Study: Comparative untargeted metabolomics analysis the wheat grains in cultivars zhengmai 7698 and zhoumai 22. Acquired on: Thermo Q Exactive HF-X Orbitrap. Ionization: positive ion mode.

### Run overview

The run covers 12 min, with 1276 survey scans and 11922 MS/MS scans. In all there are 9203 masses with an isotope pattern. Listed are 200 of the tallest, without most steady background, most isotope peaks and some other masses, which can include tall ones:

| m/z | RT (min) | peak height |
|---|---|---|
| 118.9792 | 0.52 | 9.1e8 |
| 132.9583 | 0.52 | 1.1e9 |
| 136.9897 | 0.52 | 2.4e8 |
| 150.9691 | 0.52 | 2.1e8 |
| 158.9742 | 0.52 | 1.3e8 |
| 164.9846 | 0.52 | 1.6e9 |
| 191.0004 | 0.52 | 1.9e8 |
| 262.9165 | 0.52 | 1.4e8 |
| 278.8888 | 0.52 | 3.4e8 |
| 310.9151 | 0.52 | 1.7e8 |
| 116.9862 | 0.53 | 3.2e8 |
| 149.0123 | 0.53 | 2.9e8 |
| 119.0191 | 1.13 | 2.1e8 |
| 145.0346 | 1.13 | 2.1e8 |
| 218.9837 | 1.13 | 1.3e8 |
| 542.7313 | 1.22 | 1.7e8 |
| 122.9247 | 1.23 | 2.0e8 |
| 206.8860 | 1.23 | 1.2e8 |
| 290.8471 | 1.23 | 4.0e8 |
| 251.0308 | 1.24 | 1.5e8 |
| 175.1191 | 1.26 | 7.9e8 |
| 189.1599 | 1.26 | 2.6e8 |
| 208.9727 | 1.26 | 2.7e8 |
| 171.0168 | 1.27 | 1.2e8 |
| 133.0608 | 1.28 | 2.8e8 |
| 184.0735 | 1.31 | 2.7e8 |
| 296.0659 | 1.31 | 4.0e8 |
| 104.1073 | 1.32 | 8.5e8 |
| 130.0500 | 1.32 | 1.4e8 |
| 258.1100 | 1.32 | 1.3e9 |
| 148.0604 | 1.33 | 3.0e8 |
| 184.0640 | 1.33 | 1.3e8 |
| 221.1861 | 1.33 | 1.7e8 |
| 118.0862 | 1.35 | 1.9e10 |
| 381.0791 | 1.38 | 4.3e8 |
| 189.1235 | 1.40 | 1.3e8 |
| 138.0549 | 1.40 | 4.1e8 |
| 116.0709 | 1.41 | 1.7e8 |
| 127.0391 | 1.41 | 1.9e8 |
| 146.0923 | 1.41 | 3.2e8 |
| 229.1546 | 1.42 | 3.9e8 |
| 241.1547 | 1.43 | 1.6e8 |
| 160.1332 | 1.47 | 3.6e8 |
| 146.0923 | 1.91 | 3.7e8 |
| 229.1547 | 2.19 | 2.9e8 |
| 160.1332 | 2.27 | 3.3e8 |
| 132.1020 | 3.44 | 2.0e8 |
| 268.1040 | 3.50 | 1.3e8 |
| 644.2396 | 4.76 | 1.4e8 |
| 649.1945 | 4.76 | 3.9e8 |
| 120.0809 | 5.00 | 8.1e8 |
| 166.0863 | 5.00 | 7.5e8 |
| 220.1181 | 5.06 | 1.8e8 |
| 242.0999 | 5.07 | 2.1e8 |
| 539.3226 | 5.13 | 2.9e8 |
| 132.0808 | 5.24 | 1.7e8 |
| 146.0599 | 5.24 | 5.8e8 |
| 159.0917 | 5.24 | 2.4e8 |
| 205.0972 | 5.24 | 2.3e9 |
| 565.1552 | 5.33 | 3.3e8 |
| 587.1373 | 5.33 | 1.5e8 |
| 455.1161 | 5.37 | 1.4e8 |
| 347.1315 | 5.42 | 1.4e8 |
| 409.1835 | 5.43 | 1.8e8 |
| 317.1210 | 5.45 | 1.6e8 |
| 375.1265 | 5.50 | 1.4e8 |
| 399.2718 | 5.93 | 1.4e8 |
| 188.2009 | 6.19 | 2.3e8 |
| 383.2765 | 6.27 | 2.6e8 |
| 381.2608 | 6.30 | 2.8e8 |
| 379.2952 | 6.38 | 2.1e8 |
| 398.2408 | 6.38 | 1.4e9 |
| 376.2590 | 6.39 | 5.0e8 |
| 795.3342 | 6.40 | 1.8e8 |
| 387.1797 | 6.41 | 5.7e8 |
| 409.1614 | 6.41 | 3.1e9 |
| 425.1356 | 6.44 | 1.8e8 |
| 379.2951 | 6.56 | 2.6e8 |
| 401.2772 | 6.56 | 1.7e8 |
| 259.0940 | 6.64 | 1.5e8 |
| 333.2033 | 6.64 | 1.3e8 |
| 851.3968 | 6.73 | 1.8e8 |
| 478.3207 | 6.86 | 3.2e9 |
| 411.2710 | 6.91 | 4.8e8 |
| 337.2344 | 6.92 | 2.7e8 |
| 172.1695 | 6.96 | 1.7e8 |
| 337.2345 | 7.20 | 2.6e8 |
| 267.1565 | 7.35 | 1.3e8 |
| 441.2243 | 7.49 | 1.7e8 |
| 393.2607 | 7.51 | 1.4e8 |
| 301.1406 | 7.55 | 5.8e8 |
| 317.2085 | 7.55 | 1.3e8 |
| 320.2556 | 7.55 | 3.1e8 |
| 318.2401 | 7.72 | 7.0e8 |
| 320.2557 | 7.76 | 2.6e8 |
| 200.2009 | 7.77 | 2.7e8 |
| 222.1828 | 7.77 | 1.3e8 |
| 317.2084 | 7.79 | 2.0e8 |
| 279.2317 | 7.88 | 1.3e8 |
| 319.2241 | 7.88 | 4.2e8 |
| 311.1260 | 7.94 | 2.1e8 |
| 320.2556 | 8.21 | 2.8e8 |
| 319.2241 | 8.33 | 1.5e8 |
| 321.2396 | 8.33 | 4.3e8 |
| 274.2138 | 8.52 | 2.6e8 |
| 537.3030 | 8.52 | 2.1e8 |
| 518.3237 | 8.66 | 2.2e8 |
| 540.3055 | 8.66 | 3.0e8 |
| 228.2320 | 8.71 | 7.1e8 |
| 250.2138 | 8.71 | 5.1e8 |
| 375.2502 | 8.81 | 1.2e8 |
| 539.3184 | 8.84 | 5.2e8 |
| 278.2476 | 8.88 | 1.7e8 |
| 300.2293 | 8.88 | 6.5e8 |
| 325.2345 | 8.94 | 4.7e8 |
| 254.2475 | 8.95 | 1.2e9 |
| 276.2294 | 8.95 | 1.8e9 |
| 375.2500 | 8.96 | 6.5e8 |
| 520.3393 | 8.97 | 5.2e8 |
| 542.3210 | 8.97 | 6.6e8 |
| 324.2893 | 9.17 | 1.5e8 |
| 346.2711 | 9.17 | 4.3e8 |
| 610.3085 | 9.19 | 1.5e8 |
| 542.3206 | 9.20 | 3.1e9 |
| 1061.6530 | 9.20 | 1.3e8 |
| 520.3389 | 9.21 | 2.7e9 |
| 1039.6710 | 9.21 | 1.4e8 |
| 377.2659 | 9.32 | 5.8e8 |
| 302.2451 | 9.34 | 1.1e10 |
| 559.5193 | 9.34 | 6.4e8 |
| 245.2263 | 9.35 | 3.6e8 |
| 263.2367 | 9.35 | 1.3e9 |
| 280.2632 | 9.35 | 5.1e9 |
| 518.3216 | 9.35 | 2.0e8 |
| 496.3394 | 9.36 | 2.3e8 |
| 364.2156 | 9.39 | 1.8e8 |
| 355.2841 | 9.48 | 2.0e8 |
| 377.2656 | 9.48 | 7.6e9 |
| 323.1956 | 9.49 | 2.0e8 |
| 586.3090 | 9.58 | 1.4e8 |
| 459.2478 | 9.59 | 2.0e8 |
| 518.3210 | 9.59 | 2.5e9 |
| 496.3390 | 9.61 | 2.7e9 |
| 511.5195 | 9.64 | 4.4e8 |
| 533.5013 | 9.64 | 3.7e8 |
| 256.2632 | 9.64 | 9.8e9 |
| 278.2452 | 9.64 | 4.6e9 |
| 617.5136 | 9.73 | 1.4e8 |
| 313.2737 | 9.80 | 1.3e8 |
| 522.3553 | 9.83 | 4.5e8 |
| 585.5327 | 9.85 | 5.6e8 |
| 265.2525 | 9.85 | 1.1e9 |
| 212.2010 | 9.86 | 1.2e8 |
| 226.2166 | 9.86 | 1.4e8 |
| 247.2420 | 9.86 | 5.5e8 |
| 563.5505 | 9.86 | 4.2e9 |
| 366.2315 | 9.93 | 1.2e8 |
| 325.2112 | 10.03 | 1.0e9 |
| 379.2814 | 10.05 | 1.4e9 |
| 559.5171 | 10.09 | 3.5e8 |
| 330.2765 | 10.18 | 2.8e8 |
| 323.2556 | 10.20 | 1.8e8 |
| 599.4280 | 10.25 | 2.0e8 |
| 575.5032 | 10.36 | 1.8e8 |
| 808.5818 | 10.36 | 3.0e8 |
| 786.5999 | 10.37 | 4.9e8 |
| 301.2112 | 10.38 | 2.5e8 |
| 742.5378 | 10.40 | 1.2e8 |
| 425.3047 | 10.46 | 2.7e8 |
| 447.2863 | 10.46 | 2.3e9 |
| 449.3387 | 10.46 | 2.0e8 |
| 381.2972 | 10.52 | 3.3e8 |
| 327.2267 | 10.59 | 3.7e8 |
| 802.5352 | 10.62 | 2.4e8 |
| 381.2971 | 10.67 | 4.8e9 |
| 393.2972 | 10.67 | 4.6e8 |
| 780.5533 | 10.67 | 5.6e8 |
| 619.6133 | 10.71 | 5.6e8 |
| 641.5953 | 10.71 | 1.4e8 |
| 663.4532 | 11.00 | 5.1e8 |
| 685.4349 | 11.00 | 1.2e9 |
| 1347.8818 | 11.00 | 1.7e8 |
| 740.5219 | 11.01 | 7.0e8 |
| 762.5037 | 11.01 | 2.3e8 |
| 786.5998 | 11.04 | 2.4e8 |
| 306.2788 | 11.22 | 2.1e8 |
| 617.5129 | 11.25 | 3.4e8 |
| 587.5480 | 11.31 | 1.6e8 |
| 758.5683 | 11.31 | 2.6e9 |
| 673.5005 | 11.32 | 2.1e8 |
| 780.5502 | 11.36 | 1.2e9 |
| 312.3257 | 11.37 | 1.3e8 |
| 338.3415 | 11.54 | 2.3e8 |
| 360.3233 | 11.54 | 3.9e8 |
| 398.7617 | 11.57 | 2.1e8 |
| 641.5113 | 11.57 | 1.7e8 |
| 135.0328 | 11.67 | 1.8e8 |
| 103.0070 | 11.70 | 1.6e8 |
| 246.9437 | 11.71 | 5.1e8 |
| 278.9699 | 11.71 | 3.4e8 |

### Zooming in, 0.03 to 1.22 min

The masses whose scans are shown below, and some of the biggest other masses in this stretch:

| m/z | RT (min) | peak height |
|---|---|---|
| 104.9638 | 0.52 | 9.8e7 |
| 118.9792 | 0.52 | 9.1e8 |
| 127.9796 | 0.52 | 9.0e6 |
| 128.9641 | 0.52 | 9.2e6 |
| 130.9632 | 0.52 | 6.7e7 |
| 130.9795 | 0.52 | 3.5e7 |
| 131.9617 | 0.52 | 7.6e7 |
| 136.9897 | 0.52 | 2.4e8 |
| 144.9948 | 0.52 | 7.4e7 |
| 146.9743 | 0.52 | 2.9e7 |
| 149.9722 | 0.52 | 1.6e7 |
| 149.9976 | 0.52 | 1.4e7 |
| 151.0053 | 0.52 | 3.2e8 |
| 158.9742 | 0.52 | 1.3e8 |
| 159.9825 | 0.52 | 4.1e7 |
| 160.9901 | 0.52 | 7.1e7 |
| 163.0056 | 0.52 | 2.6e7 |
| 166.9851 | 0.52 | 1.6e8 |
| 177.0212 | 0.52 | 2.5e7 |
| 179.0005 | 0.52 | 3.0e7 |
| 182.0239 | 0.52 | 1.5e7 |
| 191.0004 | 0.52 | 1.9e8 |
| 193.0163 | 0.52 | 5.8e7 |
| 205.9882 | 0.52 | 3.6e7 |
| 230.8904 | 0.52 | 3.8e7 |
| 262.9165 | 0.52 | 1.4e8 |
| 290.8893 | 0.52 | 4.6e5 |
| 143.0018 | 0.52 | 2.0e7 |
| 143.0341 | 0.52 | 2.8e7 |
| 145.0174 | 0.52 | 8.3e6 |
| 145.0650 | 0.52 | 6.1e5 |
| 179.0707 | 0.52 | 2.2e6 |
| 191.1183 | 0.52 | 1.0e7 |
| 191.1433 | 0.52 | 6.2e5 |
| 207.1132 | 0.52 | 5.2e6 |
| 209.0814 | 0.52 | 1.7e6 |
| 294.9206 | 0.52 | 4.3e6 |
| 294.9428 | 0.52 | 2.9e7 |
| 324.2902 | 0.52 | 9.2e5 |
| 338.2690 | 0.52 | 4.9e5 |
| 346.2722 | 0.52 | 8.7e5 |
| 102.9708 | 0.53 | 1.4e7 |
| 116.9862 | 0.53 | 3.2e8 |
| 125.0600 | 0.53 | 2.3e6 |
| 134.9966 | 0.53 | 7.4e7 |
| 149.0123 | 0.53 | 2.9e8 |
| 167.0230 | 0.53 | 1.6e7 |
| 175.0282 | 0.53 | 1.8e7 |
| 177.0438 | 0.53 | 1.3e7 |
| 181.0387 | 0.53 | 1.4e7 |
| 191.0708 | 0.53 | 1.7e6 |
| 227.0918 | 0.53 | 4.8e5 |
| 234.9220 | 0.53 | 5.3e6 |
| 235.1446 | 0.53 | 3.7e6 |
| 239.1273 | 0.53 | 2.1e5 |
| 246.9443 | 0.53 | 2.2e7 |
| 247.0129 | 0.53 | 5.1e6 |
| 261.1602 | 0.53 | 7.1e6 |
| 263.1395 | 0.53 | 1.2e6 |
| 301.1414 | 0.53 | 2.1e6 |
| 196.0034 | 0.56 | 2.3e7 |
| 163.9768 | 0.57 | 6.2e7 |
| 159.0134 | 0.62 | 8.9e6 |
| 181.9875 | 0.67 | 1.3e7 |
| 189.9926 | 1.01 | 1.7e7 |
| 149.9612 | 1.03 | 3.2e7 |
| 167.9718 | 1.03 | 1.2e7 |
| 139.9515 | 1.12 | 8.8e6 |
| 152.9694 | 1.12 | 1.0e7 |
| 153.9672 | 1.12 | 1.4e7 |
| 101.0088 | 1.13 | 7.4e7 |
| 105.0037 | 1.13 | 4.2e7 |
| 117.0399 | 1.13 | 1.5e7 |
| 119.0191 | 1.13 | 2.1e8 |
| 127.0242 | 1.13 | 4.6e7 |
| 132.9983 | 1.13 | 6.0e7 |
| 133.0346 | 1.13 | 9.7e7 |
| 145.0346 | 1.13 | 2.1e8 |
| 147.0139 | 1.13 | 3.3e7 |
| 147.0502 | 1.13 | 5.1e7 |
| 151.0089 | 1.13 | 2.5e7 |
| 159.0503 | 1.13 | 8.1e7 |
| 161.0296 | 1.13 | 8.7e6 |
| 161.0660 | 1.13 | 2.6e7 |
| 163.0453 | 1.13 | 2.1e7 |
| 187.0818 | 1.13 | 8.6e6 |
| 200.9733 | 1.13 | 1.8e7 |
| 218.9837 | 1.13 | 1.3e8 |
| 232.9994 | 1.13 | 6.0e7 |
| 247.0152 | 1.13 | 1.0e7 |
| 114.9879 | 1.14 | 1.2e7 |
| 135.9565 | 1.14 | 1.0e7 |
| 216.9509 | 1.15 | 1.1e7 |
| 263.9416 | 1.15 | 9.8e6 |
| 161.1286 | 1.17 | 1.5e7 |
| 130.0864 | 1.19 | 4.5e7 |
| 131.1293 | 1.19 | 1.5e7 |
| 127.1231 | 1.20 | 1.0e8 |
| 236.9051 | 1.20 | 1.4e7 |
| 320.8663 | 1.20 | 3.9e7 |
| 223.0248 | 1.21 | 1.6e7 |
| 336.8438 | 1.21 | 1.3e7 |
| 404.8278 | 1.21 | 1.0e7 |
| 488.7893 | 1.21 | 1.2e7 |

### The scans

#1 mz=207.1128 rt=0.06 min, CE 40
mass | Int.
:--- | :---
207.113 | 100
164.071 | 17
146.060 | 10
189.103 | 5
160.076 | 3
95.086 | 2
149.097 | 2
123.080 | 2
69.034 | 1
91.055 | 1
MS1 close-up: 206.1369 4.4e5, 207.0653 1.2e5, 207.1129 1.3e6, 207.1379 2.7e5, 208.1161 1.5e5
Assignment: C11H15N2O2+; most likely C11H14N2O2 as [M+H]+. No structure assigned. (p = 0.98).
Peaks: 69.034 C4H5O+; 91.055 C7H7+; 95.086 C7H11+; 123.080 C8H11O+ (C3H4N2O lost); 146.060 C9H8NO+ (C2H7NO lost); 149.097 C10H13O+ (CH2N2O lost); 160.076 C10H10NO+ (CH5NO lost); 164.071 C9H10NO2+ (C2H5N lost); 189.103 C11H13N2O+ (H2O lost); 207.113 C11H15N2O2+ (precursor)

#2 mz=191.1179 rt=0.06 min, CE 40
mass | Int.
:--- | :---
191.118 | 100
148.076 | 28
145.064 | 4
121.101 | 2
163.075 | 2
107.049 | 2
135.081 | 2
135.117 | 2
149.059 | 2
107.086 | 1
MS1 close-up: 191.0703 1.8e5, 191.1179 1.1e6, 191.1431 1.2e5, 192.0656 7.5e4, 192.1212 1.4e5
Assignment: Ion formula C11H15N2O+; adduct and structure open. (p = 1.00). Class: Lupin alkaloids. Possibly formed in the source.
Peaks: 107.049 C7H7O+ (C4H8N2 lost); 107.086 C8H11+ (C3H4N2O lost); 121.101 C9H13+ (C2H2N2O lost); 135.081 C9H11O+ (C2H4N2 lost); 135.117 C10H15+ (CN2O lost); 145.064 C10H9O+ (CH6N2 lost); 148.076 C9H10NO+ (C2H5N lost); 191.118 C11H15N2O+ (precursor)

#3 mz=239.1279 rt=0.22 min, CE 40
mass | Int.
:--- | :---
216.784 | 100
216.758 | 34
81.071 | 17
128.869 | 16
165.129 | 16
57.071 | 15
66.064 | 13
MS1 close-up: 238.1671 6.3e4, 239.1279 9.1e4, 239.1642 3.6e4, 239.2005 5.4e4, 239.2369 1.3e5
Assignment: Low-mass fragments fit 81.071 C6H9+, 57.071 C4H9+. The spectrum may be mixed.

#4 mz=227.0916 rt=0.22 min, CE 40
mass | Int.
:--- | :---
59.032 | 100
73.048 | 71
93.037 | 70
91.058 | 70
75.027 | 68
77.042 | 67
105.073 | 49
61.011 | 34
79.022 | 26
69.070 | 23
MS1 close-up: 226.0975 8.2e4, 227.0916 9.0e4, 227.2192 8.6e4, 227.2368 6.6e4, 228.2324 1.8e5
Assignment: Tentative composition C11H15O5+. This ion alone may not settle the call. Some main peaks are unassigned, so the spectrum may be mixed. The spectrum may be mixed.

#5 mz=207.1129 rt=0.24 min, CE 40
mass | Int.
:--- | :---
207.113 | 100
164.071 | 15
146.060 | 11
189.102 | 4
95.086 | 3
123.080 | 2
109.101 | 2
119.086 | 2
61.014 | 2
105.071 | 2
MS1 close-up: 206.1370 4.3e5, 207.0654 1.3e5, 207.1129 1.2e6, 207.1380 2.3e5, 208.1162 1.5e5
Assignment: C11H15N2O2+; most likely C11H14N2O2 as [M+H]+. No structure assigned. (p = 0.96).
Peaks: 95.086 C7H11+; 105.071 C8H9+; 109.101 C8H13+ (C3H2N2O2 lost); 119.086 C9H11+ (C2H4N2O2 lost); 123.080 C8H11O+ (C3H4N2O lost); 146.060 C9H8NO+ (C2H7NO lost); 164.071 C9H10NO2+ (C2H5N lost); 189.102 C11H13N2O+ (H2O lost); 207.113 C11H15N2O2+ (precursor)

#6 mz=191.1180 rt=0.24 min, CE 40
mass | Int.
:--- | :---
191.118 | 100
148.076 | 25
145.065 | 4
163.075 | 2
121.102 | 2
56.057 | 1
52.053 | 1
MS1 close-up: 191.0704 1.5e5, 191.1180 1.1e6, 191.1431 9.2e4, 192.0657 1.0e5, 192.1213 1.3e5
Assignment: Ion formula C11H15N2O+; adduct and structure open. (p = 1.00). Class: Lupin alkaloids. Possibly formed in the source.
Peaks: 121.102 C9H13+ (C2H2N2O lost); 145.065 C10H9O+ (CH6N2 lost); 148.076 C9H10NO+ (C2H5N lost); 191.118 C11H15N2O+ (precursor)

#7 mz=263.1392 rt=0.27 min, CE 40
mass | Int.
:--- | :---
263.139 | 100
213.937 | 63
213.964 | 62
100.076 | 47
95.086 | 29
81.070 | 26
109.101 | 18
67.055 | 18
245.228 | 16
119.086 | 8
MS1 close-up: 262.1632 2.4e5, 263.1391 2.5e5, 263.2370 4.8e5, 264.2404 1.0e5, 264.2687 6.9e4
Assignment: Tentative composition C14H19N2O3+. A better scan would help confirm this. The spectrum may be mixed.

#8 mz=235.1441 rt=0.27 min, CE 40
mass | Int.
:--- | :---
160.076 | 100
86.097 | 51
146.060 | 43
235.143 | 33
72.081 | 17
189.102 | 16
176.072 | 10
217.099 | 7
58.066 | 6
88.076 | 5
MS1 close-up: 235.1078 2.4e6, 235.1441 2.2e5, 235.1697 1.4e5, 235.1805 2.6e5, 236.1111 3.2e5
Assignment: Tentatively CC(O)CNCCc1c[nH]c2ccc(O)cc12 (C13H18N2O2, [M+H]+). (p = 0.53) The spectrum may be mixed.
Peaks: 58.066 C3H8N+; 72.081 C4H10N+; 86.097 C5H12N+; 88.076 C4H10NO+; 146.060 C9H8NO+ (C4H11NO lost); 160.076 C10H10NO+ (C3H9NO lost); 176.072 C10H10NO2+ (C3H9N lost); 189.102 C11H13N2O+ (C2H6O lost); 235.143 C13H19N2O2+ (precursor)
Candidates for C13H18N2O2 [M+H]+, with the chance of each: CC(O)CNCCc1c[nH]c2ccc(O)cc12 0.53; CC(CO)NCCc1c[nH]c2ccc(O)cc12 0.04; none of these 0.43

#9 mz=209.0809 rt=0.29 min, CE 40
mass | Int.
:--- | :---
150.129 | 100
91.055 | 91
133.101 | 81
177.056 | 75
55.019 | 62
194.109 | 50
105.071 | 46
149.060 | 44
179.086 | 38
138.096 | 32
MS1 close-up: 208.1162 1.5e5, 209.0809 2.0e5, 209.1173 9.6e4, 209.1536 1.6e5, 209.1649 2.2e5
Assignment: Ion formula C11H13O4+; adduct and structure open. (p = 0.92) The spectrum may be mixed.
Peaks: 55.019 C3H3O+; 91.055 C7H7+; 105.071 C8H9+; 149.060 C9H9O2+ (C2H4O2 lost); 177.056 C10H9O3+ (CH4O lost)
Candidates for C11H12O4 [M+H]+, with the chance of each: Sinapaldehyde, COc1cc(C=CC=O)cc(OC)c1O 0.06; Methyl ferulate, COC(=O)C=Cc1ccc(O)c(OC)c1 0.05; none of these 0.89

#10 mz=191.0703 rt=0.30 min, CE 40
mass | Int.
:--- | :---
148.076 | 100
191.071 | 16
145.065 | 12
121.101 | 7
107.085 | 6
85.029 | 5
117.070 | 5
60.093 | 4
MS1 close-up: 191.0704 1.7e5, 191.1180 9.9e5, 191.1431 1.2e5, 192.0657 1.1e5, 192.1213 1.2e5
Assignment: Tentative composition C11H11O3+. Possibly formed in the source. The spectrum may be mixed.

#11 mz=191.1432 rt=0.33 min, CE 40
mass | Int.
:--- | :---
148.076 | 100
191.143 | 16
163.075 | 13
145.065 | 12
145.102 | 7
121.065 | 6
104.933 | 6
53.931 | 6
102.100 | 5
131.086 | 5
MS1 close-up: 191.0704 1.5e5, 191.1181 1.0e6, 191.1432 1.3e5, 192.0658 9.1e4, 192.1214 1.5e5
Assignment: Tentative composition C13H19O+. This ion alone may not settle the call. The spectrum may be mixed.

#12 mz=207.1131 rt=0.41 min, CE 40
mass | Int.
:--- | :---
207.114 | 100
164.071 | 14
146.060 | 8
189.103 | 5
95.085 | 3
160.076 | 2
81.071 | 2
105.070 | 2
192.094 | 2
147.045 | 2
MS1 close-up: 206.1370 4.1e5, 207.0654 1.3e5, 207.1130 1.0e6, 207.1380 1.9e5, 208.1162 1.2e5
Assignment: C11H15N2O2+; most likely C11H14N2O2 as [M+H]+. No structure assigned. (p = 0.96).
Peaks: 81.071 C6H9+; 95.085 C7H11+; 105.070 C8H9+; 146.060 C9H8NO+ (C2H7NO lost); 147.045 C9H7O2+ (C2H8N2 lost); 160.076 C10H10NO+ (CH5NO lost); 164.071 C9H10NO2+ (C2H5N lost); 189.103 C11H13N2O+ (H2O lost); 207.114 C11H15N2O2+ (precursor)

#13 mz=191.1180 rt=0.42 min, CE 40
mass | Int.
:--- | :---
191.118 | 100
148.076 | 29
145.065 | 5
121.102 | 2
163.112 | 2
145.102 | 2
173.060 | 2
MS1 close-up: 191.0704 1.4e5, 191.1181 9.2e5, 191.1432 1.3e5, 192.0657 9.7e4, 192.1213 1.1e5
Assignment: Ion formula C11H15N2O+; adduct and structure open. (p = 1.00). Class: Lupin alkaloids. Possibly formed in the source.
Peaks: 121.102 C9H13+ (C2H2N2O lost); 145.065 C10H9O+ (CH6N2 lost); 148.076 C9H10NO+ (C2H5N lost); 191.118 C11H15N2O+ (precursor)

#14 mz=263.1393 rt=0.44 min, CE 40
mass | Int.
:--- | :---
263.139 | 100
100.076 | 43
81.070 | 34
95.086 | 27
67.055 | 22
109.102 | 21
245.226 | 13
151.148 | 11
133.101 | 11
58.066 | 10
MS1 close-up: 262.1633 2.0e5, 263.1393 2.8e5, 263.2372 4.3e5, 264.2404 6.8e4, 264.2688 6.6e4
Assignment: Tentative composition C14H19N2O3+. The call may need more than this one scan. (p = 0.66) The spectrum may be mixed.
Peaks: 58.066 C3H8N+; 67.055 C5H7+; 81.070 C6H9+; 95.086 C7H11+; 100.076 C5H10NO+; 109.102 C8H13+; 133.101 C10H13+; 151.148 C11H19+; 263.139 C14H19N2O3+ (precursor)
Candidates for C14H18N2O3 [M+H]+, with the chance of each: Prolylyphenylalanine, O=C(O)C(Cc1ccccc1)NC(=O)C1CCCN1 0.44; none of these 0.56

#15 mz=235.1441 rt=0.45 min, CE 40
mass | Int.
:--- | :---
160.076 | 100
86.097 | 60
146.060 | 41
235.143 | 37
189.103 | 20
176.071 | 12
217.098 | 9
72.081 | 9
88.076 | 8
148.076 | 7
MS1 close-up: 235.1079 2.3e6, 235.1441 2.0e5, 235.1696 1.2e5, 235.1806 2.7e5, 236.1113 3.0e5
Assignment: Tentatively CC(O)CNCCc1c[nH]c2ccc(O)cc12 (C13H18N2O2, [M+H]+). (p = 0.53) The spectrum may be mixed.
Peaks: 72.081 C4H10N+; 86.097 C5H12N+; 88.076 C4H10NO+; 146.060 C9H8NO+ (C4H11NO lost); 148.076 C9H10NO+ (C4H9NO lost); 160.076 C10H10NO+ (C3H9NO lost); 176.071 C10H10NO2+ (C3H9N lost); 189.103 C11H13N2O+ (C2H6O lost); 235.143 C13H19N2O2+ (precursor)
Candidates for C13H18N2O2 [M+H]+, with the chance of each: CC(O)CNCCc1c[nH]c2ccc(O)cc12 0.53; CC(CO)NCCc1c[nH]c2ccc(O)cc12 0.04; none of these 0.43

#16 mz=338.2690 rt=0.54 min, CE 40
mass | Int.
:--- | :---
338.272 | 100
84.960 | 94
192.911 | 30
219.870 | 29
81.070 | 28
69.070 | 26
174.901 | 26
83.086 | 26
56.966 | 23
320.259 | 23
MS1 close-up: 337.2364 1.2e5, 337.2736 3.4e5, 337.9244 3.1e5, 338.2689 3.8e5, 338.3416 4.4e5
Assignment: Low-mass fragments fit 83.086 C6H11+, 81.070 C6H9+, 69.070 C5H9+. The spectrum may be mixed.

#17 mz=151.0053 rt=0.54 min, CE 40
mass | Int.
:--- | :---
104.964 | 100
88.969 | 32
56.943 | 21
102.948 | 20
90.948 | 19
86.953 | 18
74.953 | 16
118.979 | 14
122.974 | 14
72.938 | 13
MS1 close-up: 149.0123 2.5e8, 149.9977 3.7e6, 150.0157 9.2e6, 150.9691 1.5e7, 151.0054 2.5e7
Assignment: Reads as inorganic or metal-containing ion. (p = 0.80)

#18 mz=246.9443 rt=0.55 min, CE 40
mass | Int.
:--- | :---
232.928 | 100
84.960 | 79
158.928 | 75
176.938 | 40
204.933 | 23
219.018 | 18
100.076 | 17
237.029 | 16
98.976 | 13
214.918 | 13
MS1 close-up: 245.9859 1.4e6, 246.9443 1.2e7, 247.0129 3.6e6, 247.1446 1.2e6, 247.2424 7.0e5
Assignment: Reads as inorganic or metal-containing ion. (p = 0.80)

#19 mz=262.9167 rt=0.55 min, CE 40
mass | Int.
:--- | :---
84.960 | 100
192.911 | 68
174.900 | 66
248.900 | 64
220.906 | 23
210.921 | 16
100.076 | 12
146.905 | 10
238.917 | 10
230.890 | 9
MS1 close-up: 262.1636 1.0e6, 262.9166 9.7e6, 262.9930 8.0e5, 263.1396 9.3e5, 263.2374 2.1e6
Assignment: Reads as inorganic or metal-containing ion. (p = 0.80)

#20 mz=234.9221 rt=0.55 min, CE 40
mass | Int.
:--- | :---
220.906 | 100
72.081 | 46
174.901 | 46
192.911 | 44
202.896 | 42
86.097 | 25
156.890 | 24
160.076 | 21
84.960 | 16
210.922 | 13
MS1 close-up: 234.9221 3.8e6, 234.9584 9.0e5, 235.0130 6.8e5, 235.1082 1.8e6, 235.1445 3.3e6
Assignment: Reads as inorganic or metal-containing ion. (p = 0.80) The spectrum may be mixed.

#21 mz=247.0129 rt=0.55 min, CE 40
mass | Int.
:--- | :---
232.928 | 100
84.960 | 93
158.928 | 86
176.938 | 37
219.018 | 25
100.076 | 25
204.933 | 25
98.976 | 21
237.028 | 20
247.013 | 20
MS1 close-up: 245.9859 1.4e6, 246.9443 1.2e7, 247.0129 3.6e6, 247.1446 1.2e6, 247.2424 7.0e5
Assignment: Reads as inorganic or metal-containing ion. (p = 0.80) The spectrum may be mixed.

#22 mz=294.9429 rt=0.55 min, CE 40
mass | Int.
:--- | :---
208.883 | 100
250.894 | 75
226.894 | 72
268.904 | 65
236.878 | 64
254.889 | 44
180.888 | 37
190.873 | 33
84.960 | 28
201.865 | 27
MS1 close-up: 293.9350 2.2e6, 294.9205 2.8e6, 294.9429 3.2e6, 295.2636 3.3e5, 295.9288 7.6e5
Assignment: Reads as inorganic or metal-containing ion. (p = 0.80) The spectrum may be mixed.

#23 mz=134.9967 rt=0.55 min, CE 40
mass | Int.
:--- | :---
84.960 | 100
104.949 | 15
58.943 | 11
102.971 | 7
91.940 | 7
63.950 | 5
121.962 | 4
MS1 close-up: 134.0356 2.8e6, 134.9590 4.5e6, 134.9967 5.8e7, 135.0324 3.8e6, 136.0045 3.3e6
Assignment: Reads as inorganic or metal-containing ion. (p = 0.80)

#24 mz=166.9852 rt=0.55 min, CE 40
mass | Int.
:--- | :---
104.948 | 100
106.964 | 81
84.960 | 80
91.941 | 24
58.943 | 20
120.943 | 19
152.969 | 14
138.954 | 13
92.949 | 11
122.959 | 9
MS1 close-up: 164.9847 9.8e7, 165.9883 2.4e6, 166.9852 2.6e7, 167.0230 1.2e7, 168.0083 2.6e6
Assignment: Reads as inorganic or metal-containing ion. (p = 0.80)

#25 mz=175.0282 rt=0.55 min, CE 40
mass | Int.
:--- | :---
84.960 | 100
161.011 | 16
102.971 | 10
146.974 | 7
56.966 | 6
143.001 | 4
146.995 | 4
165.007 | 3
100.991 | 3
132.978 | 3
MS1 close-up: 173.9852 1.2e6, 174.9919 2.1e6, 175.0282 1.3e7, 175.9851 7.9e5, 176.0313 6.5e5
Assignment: Reads as inorganic or metal-containing ion. (p = 0.80)

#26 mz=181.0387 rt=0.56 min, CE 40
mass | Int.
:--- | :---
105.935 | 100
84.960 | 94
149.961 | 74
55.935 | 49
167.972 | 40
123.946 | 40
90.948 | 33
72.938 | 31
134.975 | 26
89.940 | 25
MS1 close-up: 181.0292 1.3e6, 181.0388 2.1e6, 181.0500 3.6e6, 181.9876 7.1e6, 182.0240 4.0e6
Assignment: Reads as metal adduct ion. (p = 0.55) The spectrum may be mixed.

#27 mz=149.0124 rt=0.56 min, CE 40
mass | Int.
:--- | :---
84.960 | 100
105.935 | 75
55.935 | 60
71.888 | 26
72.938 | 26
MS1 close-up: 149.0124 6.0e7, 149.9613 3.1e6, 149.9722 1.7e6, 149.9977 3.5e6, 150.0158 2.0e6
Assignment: Reads as inorganic or metal-containing ion. (p = 0.65)

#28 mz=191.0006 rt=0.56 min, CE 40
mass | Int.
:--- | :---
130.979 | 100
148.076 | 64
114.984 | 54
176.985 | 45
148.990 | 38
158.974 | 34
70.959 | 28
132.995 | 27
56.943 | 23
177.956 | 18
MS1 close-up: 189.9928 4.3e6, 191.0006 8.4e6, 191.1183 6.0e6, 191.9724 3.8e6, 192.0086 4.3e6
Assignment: Reads as inorganic or metal-containing ion. (p = 0.80) The spectrum may be mixed.

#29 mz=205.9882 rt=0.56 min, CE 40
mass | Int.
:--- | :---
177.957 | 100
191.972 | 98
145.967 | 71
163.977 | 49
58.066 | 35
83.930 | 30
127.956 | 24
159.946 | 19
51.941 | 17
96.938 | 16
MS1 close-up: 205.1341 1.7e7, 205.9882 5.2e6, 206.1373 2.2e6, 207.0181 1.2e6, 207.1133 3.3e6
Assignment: Reads as inorganic or metal-containing ion. (p = 0.80)

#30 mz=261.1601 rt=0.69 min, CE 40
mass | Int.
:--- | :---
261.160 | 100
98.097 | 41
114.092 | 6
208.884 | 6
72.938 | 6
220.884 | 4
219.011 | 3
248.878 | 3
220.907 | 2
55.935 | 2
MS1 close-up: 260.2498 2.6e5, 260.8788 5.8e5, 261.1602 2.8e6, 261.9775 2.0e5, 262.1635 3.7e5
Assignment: Reads as inorganic or metal-containing ion. A better scan would help confirm this. (p = 0.78)

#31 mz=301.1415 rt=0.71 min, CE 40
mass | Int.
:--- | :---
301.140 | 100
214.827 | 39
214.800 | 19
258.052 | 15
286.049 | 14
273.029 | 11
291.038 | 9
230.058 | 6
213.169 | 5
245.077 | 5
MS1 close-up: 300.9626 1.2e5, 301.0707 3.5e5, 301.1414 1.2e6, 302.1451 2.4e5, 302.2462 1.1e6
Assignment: Ion formula C16H22NaO4+; adduct and structure open. This ion alone may not settle the call.

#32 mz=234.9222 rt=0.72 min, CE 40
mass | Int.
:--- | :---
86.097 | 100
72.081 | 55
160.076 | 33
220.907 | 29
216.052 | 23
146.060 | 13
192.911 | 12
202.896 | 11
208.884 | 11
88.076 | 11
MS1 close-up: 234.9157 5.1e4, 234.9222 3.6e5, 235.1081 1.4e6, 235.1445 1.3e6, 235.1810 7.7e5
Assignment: Reads as inorganic or metal-containing ion. A better scan would help confirm this. (p = 0.78) The spectrum may be mixed.

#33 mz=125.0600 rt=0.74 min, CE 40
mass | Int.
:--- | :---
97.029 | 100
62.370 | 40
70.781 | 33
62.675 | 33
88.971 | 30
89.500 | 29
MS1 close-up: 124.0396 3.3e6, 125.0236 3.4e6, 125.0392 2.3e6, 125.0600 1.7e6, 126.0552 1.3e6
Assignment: Ion formula C7H9O2+; adduct and structure open. A better scan would help confirm this. Some main peaks are unassigned, so the spectrum may be mixed. The spectrum may be mixed.

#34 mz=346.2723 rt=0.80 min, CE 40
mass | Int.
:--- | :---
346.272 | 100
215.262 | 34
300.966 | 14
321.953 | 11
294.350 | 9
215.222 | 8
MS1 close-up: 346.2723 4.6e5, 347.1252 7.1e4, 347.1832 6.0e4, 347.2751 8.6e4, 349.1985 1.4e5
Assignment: Tentative composition C20H37NNaO2+. This ion alone may not settle the call.

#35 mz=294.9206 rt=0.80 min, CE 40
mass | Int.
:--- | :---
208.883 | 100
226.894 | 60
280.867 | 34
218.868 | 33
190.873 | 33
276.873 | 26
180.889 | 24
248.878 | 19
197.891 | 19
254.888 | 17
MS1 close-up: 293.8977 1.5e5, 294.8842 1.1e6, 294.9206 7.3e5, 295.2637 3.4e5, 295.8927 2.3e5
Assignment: Reads as inorganic or metal-containing ion. (p = 0.80) The spectrum may be mixed.

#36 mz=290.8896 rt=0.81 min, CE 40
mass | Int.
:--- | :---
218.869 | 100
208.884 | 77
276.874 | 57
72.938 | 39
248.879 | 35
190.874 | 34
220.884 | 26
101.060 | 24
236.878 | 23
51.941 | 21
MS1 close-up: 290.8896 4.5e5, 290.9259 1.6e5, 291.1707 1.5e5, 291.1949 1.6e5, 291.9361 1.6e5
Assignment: Reads as inorganic or metal-containing ion. (p = 0.80) The spectrum may be mixed.

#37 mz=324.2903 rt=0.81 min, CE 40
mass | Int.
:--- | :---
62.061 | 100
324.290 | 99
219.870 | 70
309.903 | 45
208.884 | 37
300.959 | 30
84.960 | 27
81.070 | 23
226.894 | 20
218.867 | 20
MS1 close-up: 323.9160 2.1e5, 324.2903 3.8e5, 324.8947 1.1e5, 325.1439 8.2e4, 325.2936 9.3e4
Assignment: [M+H]+ of NAE 18:2, C20H37NO2 (rule-based lipid annotation).
Peaks: 62.061 C2H8NO+; 81.070 C6H9+; 324.290 C20H38NO2+ (precursor)

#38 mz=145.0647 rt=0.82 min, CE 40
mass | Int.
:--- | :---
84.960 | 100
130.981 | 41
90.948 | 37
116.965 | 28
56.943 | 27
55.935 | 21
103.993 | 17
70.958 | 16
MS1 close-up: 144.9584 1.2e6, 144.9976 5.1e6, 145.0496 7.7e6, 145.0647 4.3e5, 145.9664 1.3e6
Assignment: Tentative composition C10H9O+. This ion alone may not settle the call. Some main peaks are unassigned, so the spectrum may be mixed. The spectrum may be mixed.

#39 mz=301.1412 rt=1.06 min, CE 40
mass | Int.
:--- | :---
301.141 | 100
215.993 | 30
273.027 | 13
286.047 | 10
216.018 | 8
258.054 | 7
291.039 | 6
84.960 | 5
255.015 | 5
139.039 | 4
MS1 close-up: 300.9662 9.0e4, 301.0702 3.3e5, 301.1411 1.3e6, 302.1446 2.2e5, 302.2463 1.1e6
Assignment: Ion formula C16H22NaO4+; adduct and structure open. This ion alone may not settle the call.

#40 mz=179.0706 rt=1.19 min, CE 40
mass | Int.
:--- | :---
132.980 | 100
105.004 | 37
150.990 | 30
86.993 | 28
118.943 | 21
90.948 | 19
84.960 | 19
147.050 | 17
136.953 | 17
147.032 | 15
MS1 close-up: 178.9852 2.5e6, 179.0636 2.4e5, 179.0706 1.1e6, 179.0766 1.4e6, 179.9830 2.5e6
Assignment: Tentative composition C10H11O3+. The call may need more than this one scan. Some main peaks are unassigned, so the spectrum may be mixed. The spectrum may be mixed.

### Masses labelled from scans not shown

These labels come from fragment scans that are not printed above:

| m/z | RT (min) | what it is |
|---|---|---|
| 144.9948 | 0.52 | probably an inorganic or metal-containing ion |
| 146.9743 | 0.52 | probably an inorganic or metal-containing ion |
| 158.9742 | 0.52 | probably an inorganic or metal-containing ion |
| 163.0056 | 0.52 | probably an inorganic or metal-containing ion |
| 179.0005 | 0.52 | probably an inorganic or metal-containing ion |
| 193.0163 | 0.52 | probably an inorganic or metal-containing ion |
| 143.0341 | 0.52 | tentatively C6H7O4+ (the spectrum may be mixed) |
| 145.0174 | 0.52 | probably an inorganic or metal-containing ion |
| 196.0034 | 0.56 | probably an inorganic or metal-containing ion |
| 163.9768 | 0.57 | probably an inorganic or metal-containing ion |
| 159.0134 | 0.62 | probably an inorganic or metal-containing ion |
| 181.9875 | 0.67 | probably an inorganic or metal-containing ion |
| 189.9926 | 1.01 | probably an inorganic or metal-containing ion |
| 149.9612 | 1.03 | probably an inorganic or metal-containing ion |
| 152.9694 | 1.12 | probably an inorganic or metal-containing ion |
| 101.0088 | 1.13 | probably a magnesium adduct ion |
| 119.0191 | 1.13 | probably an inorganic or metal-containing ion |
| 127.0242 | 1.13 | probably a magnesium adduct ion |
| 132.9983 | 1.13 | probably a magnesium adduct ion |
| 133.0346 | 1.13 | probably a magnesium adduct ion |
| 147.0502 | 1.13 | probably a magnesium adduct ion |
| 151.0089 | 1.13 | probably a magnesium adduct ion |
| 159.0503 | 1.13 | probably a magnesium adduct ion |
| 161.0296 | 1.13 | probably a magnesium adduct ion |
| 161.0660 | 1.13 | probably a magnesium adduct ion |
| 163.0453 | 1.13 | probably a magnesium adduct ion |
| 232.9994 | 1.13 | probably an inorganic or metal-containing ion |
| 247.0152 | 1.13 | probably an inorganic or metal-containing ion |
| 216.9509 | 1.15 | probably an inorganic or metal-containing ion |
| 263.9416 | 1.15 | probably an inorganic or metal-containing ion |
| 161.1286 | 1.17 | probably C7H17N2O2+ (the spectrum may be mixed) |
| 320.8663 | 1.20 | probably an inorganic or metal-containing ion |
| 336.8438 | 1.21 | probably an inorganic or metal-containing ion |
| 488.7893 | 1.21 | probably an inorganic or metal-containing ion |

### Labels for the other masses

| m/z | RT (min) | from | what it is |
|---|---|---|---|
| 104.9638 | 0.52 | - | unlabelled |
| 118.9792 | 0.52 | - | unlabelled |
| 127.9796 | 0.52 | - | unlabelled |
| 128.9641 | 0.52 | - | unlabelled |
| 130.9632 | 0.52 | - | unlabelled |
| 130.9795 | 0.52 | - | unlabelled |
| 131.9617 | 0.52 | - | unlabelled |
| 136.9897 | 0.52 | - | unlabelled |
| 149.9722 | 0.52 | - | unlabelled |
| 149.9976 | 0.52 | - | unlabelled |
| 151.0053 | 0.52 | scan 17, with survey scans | probably an isotope peak of 149.0123 |
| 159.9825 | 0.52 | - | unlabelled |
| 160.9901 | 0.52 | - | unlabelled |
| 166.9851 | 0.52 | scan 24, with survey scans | probably an isotope peak of 164.9846 |
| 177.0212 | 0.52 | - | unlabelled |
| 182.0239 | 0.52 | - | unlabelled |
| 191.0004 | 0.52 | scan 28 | probably an inorganic or metal-containing ion |
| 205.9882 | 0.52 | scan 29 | probably an inorganic or metal-containing ion |
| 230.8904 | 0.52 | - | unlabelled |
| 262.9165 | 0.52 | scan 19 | probably an inorganic or metal-containing ion |
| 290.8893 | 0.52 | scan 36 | probably an inorganic or metal-containing ion |
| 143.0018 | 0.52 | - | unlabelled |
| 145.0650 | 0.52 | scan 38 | tentatively C10H9O+ (the spectrum may be mixed) |
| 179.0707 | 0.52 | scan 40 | tentatively C10H11O3+ (the spectrum may be mixed) |
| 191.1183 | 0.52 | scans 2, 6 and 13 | C11H15N2O+ |
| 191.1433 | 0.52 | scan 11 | tentatively C13H19O+ (the spectrum may be mixed) |
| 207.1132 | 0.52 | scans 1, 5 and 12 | probably C11H14N2O2 [M+H]+ |
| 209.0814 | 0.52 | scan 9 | C11H13O4+ (the spectrum may be mixed) |
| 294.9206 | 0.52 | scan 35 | probably an inorganic or metal-containing ion |
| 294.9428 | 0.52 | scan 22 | probably an inorganic or metal-containing ion |
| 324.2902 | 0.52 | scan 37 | NAE 18:2, C20H37NO2 [M+H]+ |
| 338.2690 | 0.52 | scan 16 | unlabelled |
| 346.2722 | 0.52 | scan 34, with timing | probably [M+Na]+ of the molecule that gives 324.2902 (NAE 18:2) |
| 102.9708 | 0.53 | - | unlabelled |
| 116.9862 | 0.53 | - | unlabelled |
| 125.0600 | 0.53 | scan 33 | probably C7H9O2+ (the spectrum may be mixed) |
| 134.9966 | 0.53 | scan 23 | probably an inorganic or metal-containing ion |
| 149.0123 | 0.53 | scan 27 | probably an inorganic or metal-containing ion |
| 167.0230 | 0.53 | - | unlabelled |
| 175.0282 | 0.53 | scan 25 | probably an inorganic or metal-containing ion |
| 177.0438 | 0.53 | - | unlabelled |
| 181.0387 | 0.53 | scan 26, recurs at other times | probably a metal adduct ion (perhaps background, or a peak's tail) |
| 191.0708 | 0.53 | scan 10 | tentatively C11H11O3+ (the spectrum may be mixed) |
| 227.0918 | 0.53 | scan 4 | tentatively C11H15O5+ (the spectrum may be mixed) |
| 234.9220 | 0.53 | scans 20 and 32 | probably an inorganic or metal-containing ion |
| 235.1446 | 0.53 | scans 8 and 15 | tentatively CC(O)CNCCc1c[nH]c2ccc(O)cc12, C13H18N2O2 [M+H]+ (the spectrum may be mixed) |
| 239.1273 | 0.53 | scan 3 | unlabelled |
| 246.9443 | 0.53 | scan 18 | probably an inorganic or metal-containing ion |
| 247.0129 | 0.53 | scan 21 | probably an inorganic or metal-containing ion |
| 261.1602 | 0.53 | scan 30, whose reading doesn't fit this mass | unlabelled |
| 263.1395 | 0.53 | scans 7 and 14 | tentatively C14H19N2O3+ (the spectrum may be mixed) |
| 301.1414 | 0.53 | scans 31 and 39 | probably C16H22NaO4+ |
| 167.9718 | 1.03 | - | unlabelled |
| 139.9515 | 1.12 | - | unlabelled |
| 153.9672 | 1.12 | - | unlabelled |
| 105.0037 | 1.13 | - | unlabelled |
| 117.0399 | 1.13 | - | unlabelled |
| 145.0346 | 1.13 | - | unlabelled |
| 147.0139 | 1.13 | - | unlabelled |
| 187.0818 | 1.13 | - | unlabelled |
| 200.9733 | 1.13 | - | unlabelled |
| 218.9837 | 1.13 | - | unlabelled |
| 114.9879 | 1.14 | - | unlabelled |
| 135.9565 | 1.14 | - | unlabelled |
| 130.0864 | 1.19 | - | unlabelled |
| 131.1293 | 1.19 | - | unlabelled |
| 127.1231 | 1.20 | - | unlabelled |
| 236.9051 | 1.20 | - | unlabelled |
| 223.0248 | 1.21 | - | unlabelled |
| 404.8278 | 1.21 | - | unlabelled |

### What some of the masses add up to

- At 0.52 min, 2 masses probably come from one molecule, NAE 18:2 (C20H37NO2): 324.2902 [M+H]+ and 346.2722 [M+Na]+.